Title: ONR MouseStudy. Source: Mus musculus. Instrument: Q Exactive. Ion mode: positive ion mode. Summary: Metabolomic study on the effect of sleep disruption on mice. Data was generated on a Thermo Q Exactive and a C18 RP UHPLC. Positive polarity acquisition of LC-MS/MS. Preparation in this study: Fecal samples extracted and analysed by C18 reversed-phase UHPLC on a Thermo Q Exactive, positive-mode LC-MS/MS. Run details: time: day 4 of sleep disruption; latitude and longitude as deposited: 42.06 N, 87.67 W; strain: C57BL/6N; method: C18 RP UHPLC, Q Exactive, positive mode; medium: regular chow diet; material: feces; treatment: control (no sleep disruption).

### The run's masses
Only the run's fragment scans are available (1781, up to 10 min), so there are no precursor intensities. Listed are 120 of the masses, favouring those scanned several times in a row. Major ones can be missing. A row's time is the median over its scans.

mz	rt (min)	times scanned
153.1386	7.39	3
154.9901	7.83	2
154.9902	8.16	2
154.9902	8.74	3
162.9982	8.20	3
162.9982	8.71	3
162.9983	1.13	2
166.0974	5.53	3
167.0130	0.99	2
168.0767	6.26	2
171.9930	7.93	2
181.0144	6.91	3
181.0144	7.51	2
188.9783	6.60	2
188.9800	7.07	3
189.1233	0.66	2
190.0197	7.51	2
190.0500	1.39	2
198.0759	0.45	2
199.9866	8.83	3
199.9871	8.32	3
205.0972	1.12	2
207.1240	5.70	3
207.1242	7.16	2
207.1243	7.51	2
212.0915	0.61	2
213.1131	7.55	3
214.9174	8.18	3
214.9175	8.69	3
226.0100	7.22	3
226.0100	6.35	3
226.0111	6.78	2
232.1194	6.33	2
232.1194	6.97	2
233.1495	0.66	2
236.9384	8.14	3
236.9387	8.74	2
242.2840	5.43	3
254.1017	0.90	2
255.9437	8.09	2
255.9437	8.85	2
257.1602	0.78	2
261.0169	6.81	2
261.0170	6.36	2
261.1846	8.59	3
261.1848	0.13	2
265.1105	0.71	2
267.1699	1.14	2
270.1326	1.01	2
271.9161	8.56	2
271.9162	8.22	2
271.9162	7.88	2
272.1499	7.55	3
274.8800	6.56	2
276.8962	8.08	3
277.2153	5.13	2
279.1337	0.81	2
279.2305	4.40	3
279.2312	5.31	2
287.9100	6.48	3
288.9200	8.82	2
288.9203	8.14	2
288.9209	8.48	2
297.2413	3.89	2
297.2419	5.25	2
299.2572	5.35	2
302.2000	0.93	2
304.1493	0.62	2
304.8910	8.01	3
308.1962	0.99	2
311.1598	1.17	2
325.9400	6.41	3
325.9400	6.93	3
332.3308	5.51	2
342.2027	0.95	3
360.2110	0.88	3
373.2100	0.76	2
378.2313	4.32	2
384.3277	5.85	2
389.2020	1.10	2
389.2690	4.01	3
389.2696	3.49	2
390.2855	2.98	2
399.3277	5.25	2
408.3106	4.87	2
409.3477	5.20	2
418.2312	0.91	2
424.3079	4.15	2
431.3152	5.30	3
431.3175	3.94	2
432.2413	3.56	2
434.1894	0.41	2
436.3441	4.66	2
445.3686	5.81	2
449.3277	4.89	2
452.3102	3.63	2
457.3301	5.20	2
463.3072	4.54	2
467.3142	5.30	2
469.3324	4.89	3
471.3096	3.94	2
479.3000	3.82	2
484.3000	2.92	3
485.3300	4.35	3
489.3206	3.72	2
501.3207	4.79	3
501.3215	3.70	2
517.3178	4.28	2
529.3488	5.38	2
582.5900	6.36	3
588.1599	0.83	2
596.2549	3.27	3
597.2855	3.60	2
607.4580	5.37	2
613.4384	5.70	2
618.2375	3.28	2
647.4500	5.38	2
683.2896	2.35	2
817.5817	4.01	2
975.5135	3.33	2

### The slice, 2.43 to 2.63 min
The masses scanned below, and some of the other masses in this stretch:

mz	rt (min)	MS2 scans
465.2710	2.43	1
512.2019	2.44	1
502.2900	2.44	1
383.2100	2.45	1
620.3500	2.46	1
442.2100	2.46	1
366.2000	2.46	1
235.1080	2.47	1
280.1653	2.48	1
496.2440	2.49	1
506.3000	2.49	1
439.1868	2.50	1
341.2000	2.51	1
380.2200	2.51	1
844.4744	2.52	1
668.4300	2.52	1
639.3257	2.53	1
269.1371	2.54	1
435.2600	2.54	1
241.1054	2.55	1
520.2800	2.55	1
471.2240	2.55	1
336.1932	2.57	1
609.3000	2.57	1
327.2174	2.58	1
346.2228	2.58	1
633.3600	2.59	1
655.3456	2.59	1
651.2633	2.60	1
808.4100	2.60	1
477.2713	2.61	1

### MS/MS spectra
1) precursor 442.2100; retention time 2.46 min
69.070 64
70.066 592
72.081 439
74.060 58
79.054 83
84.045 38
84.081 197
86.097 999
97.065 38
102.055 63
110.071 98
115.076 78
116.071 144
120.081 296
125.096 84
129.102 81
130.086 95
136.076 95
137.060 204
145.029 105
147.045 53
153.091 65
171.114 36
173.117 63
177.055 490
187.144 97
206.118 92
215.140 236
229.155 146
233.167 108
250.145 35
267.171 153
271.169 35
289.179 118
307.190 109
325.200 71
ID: By mass alone: 120.081 C8H10N+, 116.071 C5H10NO2+, 102.055 C4H8NO2+, 86.097 C5H12N+, 84.081 C5H10N+, 79.054 C6H7+, 74.060 C3H8NO+, 72.081 C4H10N+, 70.066 C4H8N+, 69.070 C5H9+. Possible markers: 120.081 (phenylalanine immonium), 86.097 (leucine or isoleucine immonium), 84.081 (lysine or pipecolate immonium). No formula scored well. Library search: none.

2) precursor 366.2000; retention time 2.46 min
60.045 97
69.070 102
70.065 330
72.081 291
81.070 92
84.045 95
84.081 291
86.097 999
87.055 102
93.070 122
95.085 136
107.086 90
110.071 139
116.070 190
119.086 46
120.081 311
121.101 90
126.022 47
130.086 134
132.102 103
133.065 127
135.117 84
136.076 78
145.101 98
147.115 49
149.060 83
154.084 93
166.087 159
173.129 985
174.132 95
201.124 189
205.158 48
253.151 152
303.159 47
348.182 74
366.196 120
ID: Likely formula C18H27N3O5 ([M+H]+, ion C18H28N3O5+). Class: Polypeptides.
Candidates for C18H27N3O5 [M+H]+, with the chance of each:
  Ser-Ile-Phe, CCC(C)C(NC(=O)C(N)CO)C(=O)NC(Cc1ccccc1)C(=O)O: 23%
  Ser-Leu-Phe, CC(C)CC(NC(=O)C(N)CO)C(=O)NC(Cc1ccccc1)C(=O)O: 13%
  none of these: 64%
Assigned peaks:
  m/z 205.158 C14H21O+
  m/z 201.124 C9H17N2O3+
  m/z 173.129 C8H17N2O2+
  m/z 166.087 C9H12NO2+
  m/z 149.060 C9H9O2+
  m/z 145.101 C11H13+
  m/z 136.076 C8H10NO+
  m/z 135.117 C10H15+
  m/z 133.065 C9H9O+
  m/z 132.102 C6H14NO2+
  m/z 130.086 C6H12NO2+
  m/z 120.081 C8H10N+
  m/z 119.086 C9H11+
  m/z 116.070 C5H10NO2+
  m/z 110.071 C5H8N3+
  m/z 107.086 C8H11+
  m/z 95.085 C7H11+
  m/z 93.070 C7H9+
  m/z 87.055 C3H7N2O+
  m/z 86.097 C5H12N+
  m/z 84.081 C5H10N+
  m/z 84.045 C4H6NO+
  m/z 81.070 C6H9+
  m/z 72.081 C4H10N+
  m/z 70.065 C4H8N+
  m/z 69.070 C5H9+
  m/z 60.045 C2H6NO+

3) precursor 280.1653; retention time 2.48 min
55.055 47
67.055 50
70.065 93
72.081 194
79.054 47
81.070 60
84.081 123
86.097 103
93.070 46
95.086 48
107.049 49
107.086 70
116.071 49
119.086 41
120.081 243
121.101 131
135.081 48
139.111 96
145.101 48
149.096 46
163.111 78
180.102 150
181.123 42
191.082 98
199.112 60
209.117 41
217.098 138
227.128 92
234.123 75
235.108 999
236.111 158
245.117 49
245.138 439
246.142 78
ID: Mass differences fit C2H7N to 235.108. By mass alone: 120.081 C8H10N+, 107.086 C8H11+, 86.097 C5H12N+, 84.081 C5H10N+, 81.070 C6H9+, 72.081 C4H10N+, 70.065 C4H8N+. Possible markers: 120.081 (phenylalanine immonium). No formula scored well. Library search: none.

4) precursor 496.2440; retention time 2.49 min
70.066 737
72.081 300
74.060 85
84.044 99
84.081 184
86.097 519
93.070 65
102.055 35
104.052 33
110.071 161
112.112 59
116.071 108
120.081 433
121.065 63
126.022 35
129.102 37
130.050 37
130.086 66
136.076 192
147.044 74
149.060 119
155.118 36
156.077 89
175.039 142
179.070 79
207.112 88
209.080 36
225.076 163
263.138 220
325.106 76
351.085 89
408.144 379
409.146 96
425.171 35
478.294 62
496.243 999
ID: Likely formula C27H33N3O6 ([M+H]+, ion C27H34N3O6+). This scan alone may not settle the call.
Candidates for C27H33N3O6 [M+H]+, with the chance of each:
  COc1ccc2cc1Oc1cc(cc(OC)c1O)C=CC(=O)NCCCCNCCCNC(=O)C=C2: 6%
  COc1cc2ccc1Oc1cc(cc(OC)c1O)C=CC(=O)NCCCCNCCCNC(=O)C=C2 (in silico): 4%
  COc1c2ccc(c1OC)Oc1cc(ccc1O)C=CC(=O)NCCCNCCCCNC(=O)C=C2: 3%
  none of these: 87%
Assigned peaks:
  m/z 496.243 precursor
  m/z 425.171 C23H25N2O6+ (loss of C4H9N)
  m/z 408.144 C23H22NO6+ (loss of C4H12N2)
  m/z 325.106 C19H17O5+
  m/z 263.138 C14H19N2O3+
  m/z 225.076 C11H13O5+
  m/z 209.080 C11H13O4+
  m/z 207.112 C11H15N2O2+
  m/z 179.070 C10H11O3+
  m/z 175.039 C10H7O3+
  m/z 156.077 C6H10N3O2+
  m/z 155.118 C8H15N2O+
  m/z 149.060 C9H9O2+
  m/z 147.044 C9H7O2+
  m/z 136.076 C8H10NO+
  m/z 130.086 C6H12NO2+
  m/z 130.050 C5H8NO3+
  m/z 129.102 C6H13N2O+
  m/z 121.065 C8H9O+
  m/z 120.081 C8H10N+
  m/z 116.071 C5H10NO2+
  m/z 112.112 C7H14N+
  m/z 110.071 C5H8N3+
  m/z 102.055 C4H8NO2+
  m/z 93.070 C7H9+
  m/z 86.097 C5H12N+
  m/z 84.081 C5H10N+
  m/z 84.044 C4H6NO+
  m/z 74.060 C3H8NO+
  m/z 72.081 C4H10N+
  m/z 70.066 C4H8N+

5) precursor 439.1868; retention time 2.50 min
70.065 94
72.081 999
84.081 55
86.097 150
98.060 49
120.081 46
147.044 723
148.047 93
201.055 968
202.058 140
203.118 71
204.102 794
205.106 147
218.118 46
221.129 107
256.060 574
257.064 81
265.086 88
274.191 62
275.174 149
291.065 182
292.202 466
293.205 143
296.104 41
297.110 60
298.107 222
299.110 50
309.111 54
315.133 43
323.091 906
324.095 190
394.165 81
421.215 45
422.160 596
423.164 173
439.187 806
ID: Likely formula C24H26N2O6 ([M+H]+, ion C24H27N2O6+).
Assigned peaks:
  m/z 439.187 precursor
  m/z 422.160 C24H24NO6+ (loss of NH3)
  m/z 394.165 C23H24NO5+ (loss of CH3NO)
  m/z 323.091 C19H15O5+
  m/z 315.133 C17H19N2O4+
  m/z 298.107 C17H16NO4+
  m/z 291.065 C18H11O4+
  m/z 275.174 C16H23N2O2+
  m/z 265.086 C17H13O3+
  m/z 256.060 C14H10NO4+
  m/z 221.129 C12H17N2O2+
  m/z 218.118 C13H16NO2+
  m/z 204.102 C12H14NO2+
  m/z 203.118 C12H15N2O+
  m/z 201.055 C12H9O3+
  m/z 147.044 C9H7O2+
  m/z 120.081 C8H10N+
  m/z 98.060 C5H8NO+
  m/z 86.097 C5H12N+
  m/z 84.081 C5H10N+
  m/z 72.081 C4H10N+
  m/z 70.065 C4H8N+

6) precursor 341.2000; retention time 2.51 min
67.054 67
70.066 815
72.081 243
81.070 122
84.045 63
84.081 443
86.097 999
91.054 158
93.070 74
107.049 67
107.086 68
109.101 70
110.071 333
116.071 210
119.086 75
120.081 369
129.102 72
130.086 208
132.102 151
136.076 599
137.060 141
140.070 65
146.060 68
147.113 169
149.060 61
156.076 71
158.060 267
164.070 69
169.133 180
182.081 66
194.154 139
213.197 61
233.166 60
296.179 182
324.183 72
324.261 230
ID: Mass differences fit CH3NO to 296.179. By mass alone: 120.081 C8H10N+, 119.086 C9H11+, 116.071 C5H10NO2+, 109.101 C8H13+, 107.086 C8H11+, 93.070 C7H9+, 91.054 C7H7+, 86.097 C5H12N+, 84.081 C5H10N+, 84.045 C4H6NO+, 81.070 C6H9+, 72.081 C4H10N+, 70.066 C4H8N+, 67.054 C5H7+. Possible markers: 120.081 (phenylalanine immonium), 91.054 (benzyl or tropylium), 86.097 (leucine or isoleucine immonium). Ranked ion formulas (unconfirmed): C16H29N4O2S+ 0.16. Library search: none.

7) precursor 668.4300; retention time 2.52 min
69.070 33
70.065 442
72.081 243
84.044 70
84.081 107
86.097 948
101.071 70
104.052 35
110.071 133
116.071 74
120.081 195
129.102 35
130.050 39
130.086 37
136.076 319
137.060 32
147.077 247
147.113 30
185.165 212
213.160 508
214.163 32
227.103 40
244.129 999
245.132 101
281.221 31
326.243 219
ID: Best ion formula, uncertain: C32H58N7O8+.
Assigned peaks:
  m/z 326.243 C17H32N3O3+
  m/z 213.160 C11H21N2O2+
  m/z 185.165 C10H21N2O+
  m/z 147.077 C5H11N2O3+
  m/z 136.076 C8H10NO+
  m/z 120.081 C8H10N+
  m/z 116.071 C5H10NO2+
  m/z 110.071 C5H8N3+
  m/z 101.071 C4H9N2O+
  m/z 86.097 C5H12N+
  m/z 84.081 C5H10N+
  m/z 84.044 C4H6NO+
  m/z 72.081 C4H10N+
  m/z 70.065 C4H8N+

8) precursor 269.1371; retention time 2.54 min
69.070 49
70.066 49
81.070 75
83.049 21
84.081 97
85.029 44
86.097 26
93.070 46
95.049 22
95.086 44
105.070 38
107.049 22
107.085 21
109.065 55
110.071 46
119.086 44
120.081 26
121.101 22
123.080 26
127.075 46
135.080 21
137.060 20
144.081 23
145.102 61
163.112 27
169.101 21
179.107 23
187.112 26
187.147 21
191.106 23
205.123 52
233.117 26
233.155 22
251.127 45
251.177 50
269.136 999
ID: Mass differences fit H2O to 251.127, 2 H2O to 233.117, CH2O2 + H2O to 205.123, C6H10O4 to 123.080. By mass alone: 169.101 C13H13+, 145.102 C11H13+, 144.081 C10H10N+, 120.081 C8H10N+, 119.086 C9H11+, 107.085 C8H11+, 105.070 C8H9+, 95.086 C7H11+, 93.070 C7H9+, 86.097 C5H12N+, 85.029 C4H5O2+, 84.081 C5H10N+, 81.070 C6H9+, 70.066 C4H8N+, 69.070 C5H9+. Possible markers: 120.081 (phenylalanine immonium), 86.097 (leucine or isoleucine immonium), 84.081 (lysine or pipecolate immonium). No formula scored well. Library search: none.

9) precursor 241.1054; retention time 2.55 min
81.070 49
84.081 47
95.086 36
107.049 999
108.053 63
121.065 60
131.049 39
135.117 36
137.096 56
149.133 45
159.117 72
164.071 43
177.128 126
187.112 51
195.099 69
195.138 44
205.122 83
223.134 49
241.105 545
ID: Best ion formula, uncertain: C10H18NaO5+. This ion alone may not settle the call.
Assigned peaks:
  m/z 241.105 precursor
  m/z 195.099 C9H16NaO3+ (loss of CH2O2)
  m/z 137.096 C9H13O+
  m/z 121.065 C8H9O+
  m/z 107.049 C7H7O+
  m/z 81.070 C6H9+

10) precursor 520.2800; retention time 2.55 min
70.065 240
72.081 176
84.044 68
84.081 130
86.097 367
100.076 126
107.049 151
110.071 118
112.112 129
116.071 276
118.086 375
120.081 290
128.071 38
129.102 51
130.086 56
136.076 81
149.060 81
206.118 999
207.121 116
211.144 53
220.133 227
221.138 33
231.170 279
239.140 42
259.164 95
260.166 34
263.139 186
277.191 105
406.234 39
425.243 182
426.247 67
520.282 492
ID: By mass alone: 120.081 C8H10N+, 118.086 C5H12NO2+, 116.071 C5H10NO2+, 112.112 C7H14N+, 86.097 C5H12N+, 84.081 C5H10N+, 84.044 C4H6NO+, 72.081 C4H10N+, 70.065 C4H8N+. Possible markers: 120.081 (phenylalanine immonium), 86.097 (leucine or isoleucine immonium), 70.065 (proline immonium). No formula scored well. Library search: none.

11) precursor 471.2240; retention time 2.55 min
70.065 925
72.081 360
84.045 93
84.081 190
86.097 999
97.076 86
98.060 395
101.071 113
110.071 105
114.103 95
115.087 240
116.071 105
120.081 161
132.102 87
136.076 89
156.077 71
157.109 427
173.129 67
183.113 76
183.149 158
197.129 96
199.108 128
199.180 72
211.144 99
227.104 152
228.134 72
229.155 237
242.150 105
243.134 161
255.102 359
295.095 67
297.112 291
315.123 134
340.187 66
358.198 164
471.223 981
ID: Best ion formula, uncertain: C24H31N4O6+. This ion alone may not settle the call.
Assigned peaks:
  m/z 471.223 precursor
  m/z 340.187 C16H26N3O5+
  m/z 315.123 C18H19O5+
  m/z 297.112 C18H17O4+
  m/z 255.102 C16H15O3+
  m/z 243.134 C11H19N2O4+
  m/z 242.150 C11H20N3O3+
  m/z 229.155 C11H21N2O3+
  m/z 228.134 C10H18N3O3+
  m/z 227.104 C10H15N2O4+
  m/z 211.144 C11H19N2O2+
  m/z 199.180 C11H23N2O+
  m/z 199.108 C9H15N2O3+
  m/z 197.129 C10H17N2O2+
  m/z 183.149 C10H19N2O+
  m/z 183.113 C9H15N2O2+
  m/z 173.129 C8H17N2O2+
  m/z 157.109 C6H13N4O+
  m/z 156.077 C6H10N3O2+
  m/z 136.076 C8H10NO+
  m/z 132.102 C6H14NO2+
  m/z 120.081 C8H10N+
  m/z 116.071 C5H10NO2+
  m/z 115.087 C5H11N2O+
  m/z 114.103 C5H12N3+
  m/z 110.071 C5H8N3+
  m/z 101.071 C4H9N2O+
  m/z 98.060 C5H8NO+
  m/z 97.076 C5H9N2+
  m/z 86.097 C5H12N+
  m/z 84.081 C5H10N+
  m/z 84.045 C4H6NO+
  m/z 72.081 C4H10N+
  m/z 70.065 C4H8N+

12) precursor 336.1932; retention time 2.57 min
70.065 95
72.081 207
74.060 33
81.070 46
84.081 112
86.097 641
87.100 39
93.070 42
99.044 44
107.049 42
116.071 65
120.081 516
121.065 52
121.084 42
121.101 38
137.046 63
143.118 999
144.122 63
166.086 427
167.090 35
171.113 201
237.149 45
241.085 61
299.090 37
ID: Tentatively Gly-Leu-Phe, CC(C)CC(NC(=O)CN)C(=O)NC(Cc1ccccc1)C(=O)O or a related isomer (C17H25N3O4, [M+H]+).
Candidates for C17H25N3O4 [M+H]+, with the chance of each:
  Gly-Leu-Phe, CC(C)CC(NC(=O)CN)C(=O)NC(Cc1ccccc1)C(=O)O: 28%
  Gly-Phe-Leu, CC(C)CC(NC(=O)C(Cc1ccccc1)NC(=O)CN)C(=O)O: 5%
  Gly-Phe-Ile, CCC(C)C(NC(=O)C(Cc1ccccc1)NC(=O)CN)C(=O)O: 5%
  Gly-Ile-Phe, CCC(C)C(NC(=O)CN)C(=O)NC(Cc1ccccc1)C(=O)O: 5%
  none of these: 57%
Assigned peaks:
  m/z 237.149 C14H21O3+ (loss of C3H5N3O)
  m/z 171.113 C8H15N2O2+
  m/z 166.086 C9H12NO2+
  m/z 143.118 C7H15N2O+
  m/z 121.065 C8H9O+
  m/z 120.081 C8H10N+
  m/z 116.071 C5H10NO2+
  m/z 107.049 C7H7O+
  m/z 99.044 C5H7O2+
  m/z 93.070 C7H9+
  m/z 86.097 C5H12N+
  m/z 84.081 C5H10N+
  m/z 81.070 C6H9+
  m/z 72.081 C4H10N+
  m/z 70.065 C4H8N+

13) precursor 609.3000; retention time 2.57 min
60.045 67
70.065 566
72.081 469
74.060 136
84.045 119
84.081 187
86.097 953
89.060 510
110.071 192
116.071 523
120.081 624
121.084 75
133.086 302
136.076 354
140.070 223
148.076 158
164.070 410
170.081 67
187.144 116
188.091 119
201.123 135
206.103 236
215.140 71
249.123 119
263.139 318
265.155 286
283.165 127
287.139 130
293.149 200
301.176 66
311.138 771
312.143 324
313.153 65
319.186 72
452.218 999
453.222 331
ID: By mass alone: 120.081 C8H10N+, 116.071 C5H10NO2+, 89.060 C4H9O2+, 86.097 C5H12N+, 84.081 C5H10N+, 84.045 C4H6NO+, 74.060 C3H8NO+, 72.081 C4H10N+, 70.065 C4H8N+, 60.045 C2H6NO+. Possible markers: 120.081 (phenylalanine immonium), 89.060 (polyethylene glycol unit), 86.097 (leucine or isoleucine immonium). No formula scored well. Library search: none.

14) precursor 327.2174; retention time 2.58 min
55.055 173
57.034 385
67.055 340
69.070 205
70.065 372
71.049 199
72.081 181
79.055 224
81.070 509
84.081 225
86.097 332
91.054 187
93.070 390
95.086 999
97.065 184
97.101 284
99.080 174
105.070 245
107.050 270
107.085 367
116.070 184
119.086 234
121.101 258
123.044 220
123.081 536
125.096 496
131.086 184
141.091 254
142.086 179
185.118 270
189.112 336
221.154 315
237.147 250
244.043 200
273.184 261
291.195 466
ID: Mass differences fit 2 H2O to 291.195. By mass alone: 119.086 C9H11+, 116.070 C5H10NO2+, 107.085 C8H11+, 105.070 C8H9+, 97.101 C7H13+, 95.086 C7H11+, 93.070 C7H9+, 91.054 C7H7+, 86.097 C5H12N+, 84.081 C5H10N+, 81.070 C6H9+, 79.055 C6H7+, 72.081 C4H10N+, 70.065 C4H8N+, 69.070 C5H9+, 67.055 C5H7+, 57.034 C3H5O+, 55.055 C4H7+. Possible markers: 91.054 (benzyl or tropylium), 86.097 (leucine or isoleucine immonium), 84.081 (lysine or pipecolate immonium). No formula scored well. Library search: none.

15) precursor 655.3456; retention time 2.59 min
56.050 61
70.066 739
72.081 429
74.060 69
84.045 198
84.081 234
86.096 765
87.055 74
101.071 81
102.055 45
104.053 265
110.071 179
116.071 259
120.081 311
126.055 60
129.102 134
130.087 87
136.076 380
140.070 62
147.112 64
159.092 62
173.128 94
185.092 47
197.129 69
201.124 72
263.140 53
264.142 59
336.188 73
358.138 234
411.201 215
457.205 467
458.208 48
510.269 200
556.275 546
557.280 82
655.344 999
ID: Best ion formula, uncertain: C31H48N6NaO8+.
Assigned peaks:
  m/z 655.344 precursor
  m/z 185.092 C8H13N2O3+
  m/z 173.128 C8H17N2O2+
  m/z 159.092 C10H11N2+
  m/z 147.112 C6H15N2O2+
  m/z 136.076 C8H10NO+
  m/z 130.087 C6H12NO2+
  m/z 129.102 C6H13N2O+
  m/z 126.055 C6H8NO2+
  m/z 120.081 C8H10N+
  m/z 116.071 C5H10NO2+
  m/z 110.071 C5H8N3+
  m/z 102.055 C4H8NO2+
  m/z 101.071 C4H9N2O+
  m/z 87.055 C3H7N2O+
  m/z 86.096 C5H12N+
  m/z 84.081 C5H10N+
  m/z 84.045 C4H6NO+
  m/z 74.060 C3H8NO+
  m/z 72.081 C4H10N+
  m/z 70.066 C4H8N+
  m/z 56.050 C3H6N+

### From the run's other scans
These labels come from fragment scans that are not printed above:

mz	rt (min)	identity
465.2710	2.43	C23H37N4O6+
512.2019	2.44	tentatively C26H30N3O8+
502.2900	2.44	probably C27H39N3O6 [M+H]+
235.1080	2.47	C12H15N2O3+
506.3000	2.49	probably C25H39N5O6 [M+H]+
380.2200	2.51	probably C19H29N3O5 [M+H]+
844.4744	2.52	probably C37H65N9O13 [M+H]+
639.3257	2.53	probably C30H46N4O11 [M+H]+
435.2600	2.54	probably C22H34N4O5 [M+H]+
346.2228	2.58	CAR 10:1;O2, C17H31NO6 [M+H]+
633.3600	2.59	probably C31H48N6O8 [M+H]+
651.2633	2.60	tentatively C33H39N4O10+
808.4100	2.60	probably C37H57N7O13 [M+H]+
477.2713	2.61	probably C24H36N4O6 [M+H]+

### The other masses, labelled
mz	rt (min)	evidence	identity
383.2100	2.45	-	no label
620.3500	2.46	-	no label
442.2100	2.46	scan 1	no label
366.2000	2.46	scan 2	probably C18H27N3O5 [M+H]+
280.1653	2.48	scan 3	no label
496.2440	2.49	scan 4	probably C27H33N3O6 [M+H]+
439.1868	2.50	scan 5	probably C24H26N2O6 [M+H]+
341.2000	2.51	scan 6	no label
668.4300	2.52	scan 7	tentatively C32H58N7O8+
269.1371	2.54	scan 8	no label
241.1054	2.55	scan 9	tentatively C10H18NaO5+
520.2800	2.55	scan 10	no label
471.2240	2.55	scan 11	tentatively C24H31N4O6+
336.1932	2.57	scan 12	tentatively Gly-Leu-Phe or an isomer, C17H25N3O4 [M+H]+
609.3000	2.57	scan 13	no label
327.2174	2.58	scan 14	no label
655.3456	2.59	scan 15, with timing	probably [M+Na]+ of the molecule that gives 633.3600 (C31H48N6O8)

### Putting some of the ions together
- At 2.59 min, 2 masses probably come from one molecule, C31H48N6O8: 633.3600 [M+H]+ and 655.3456 [M+Na]+.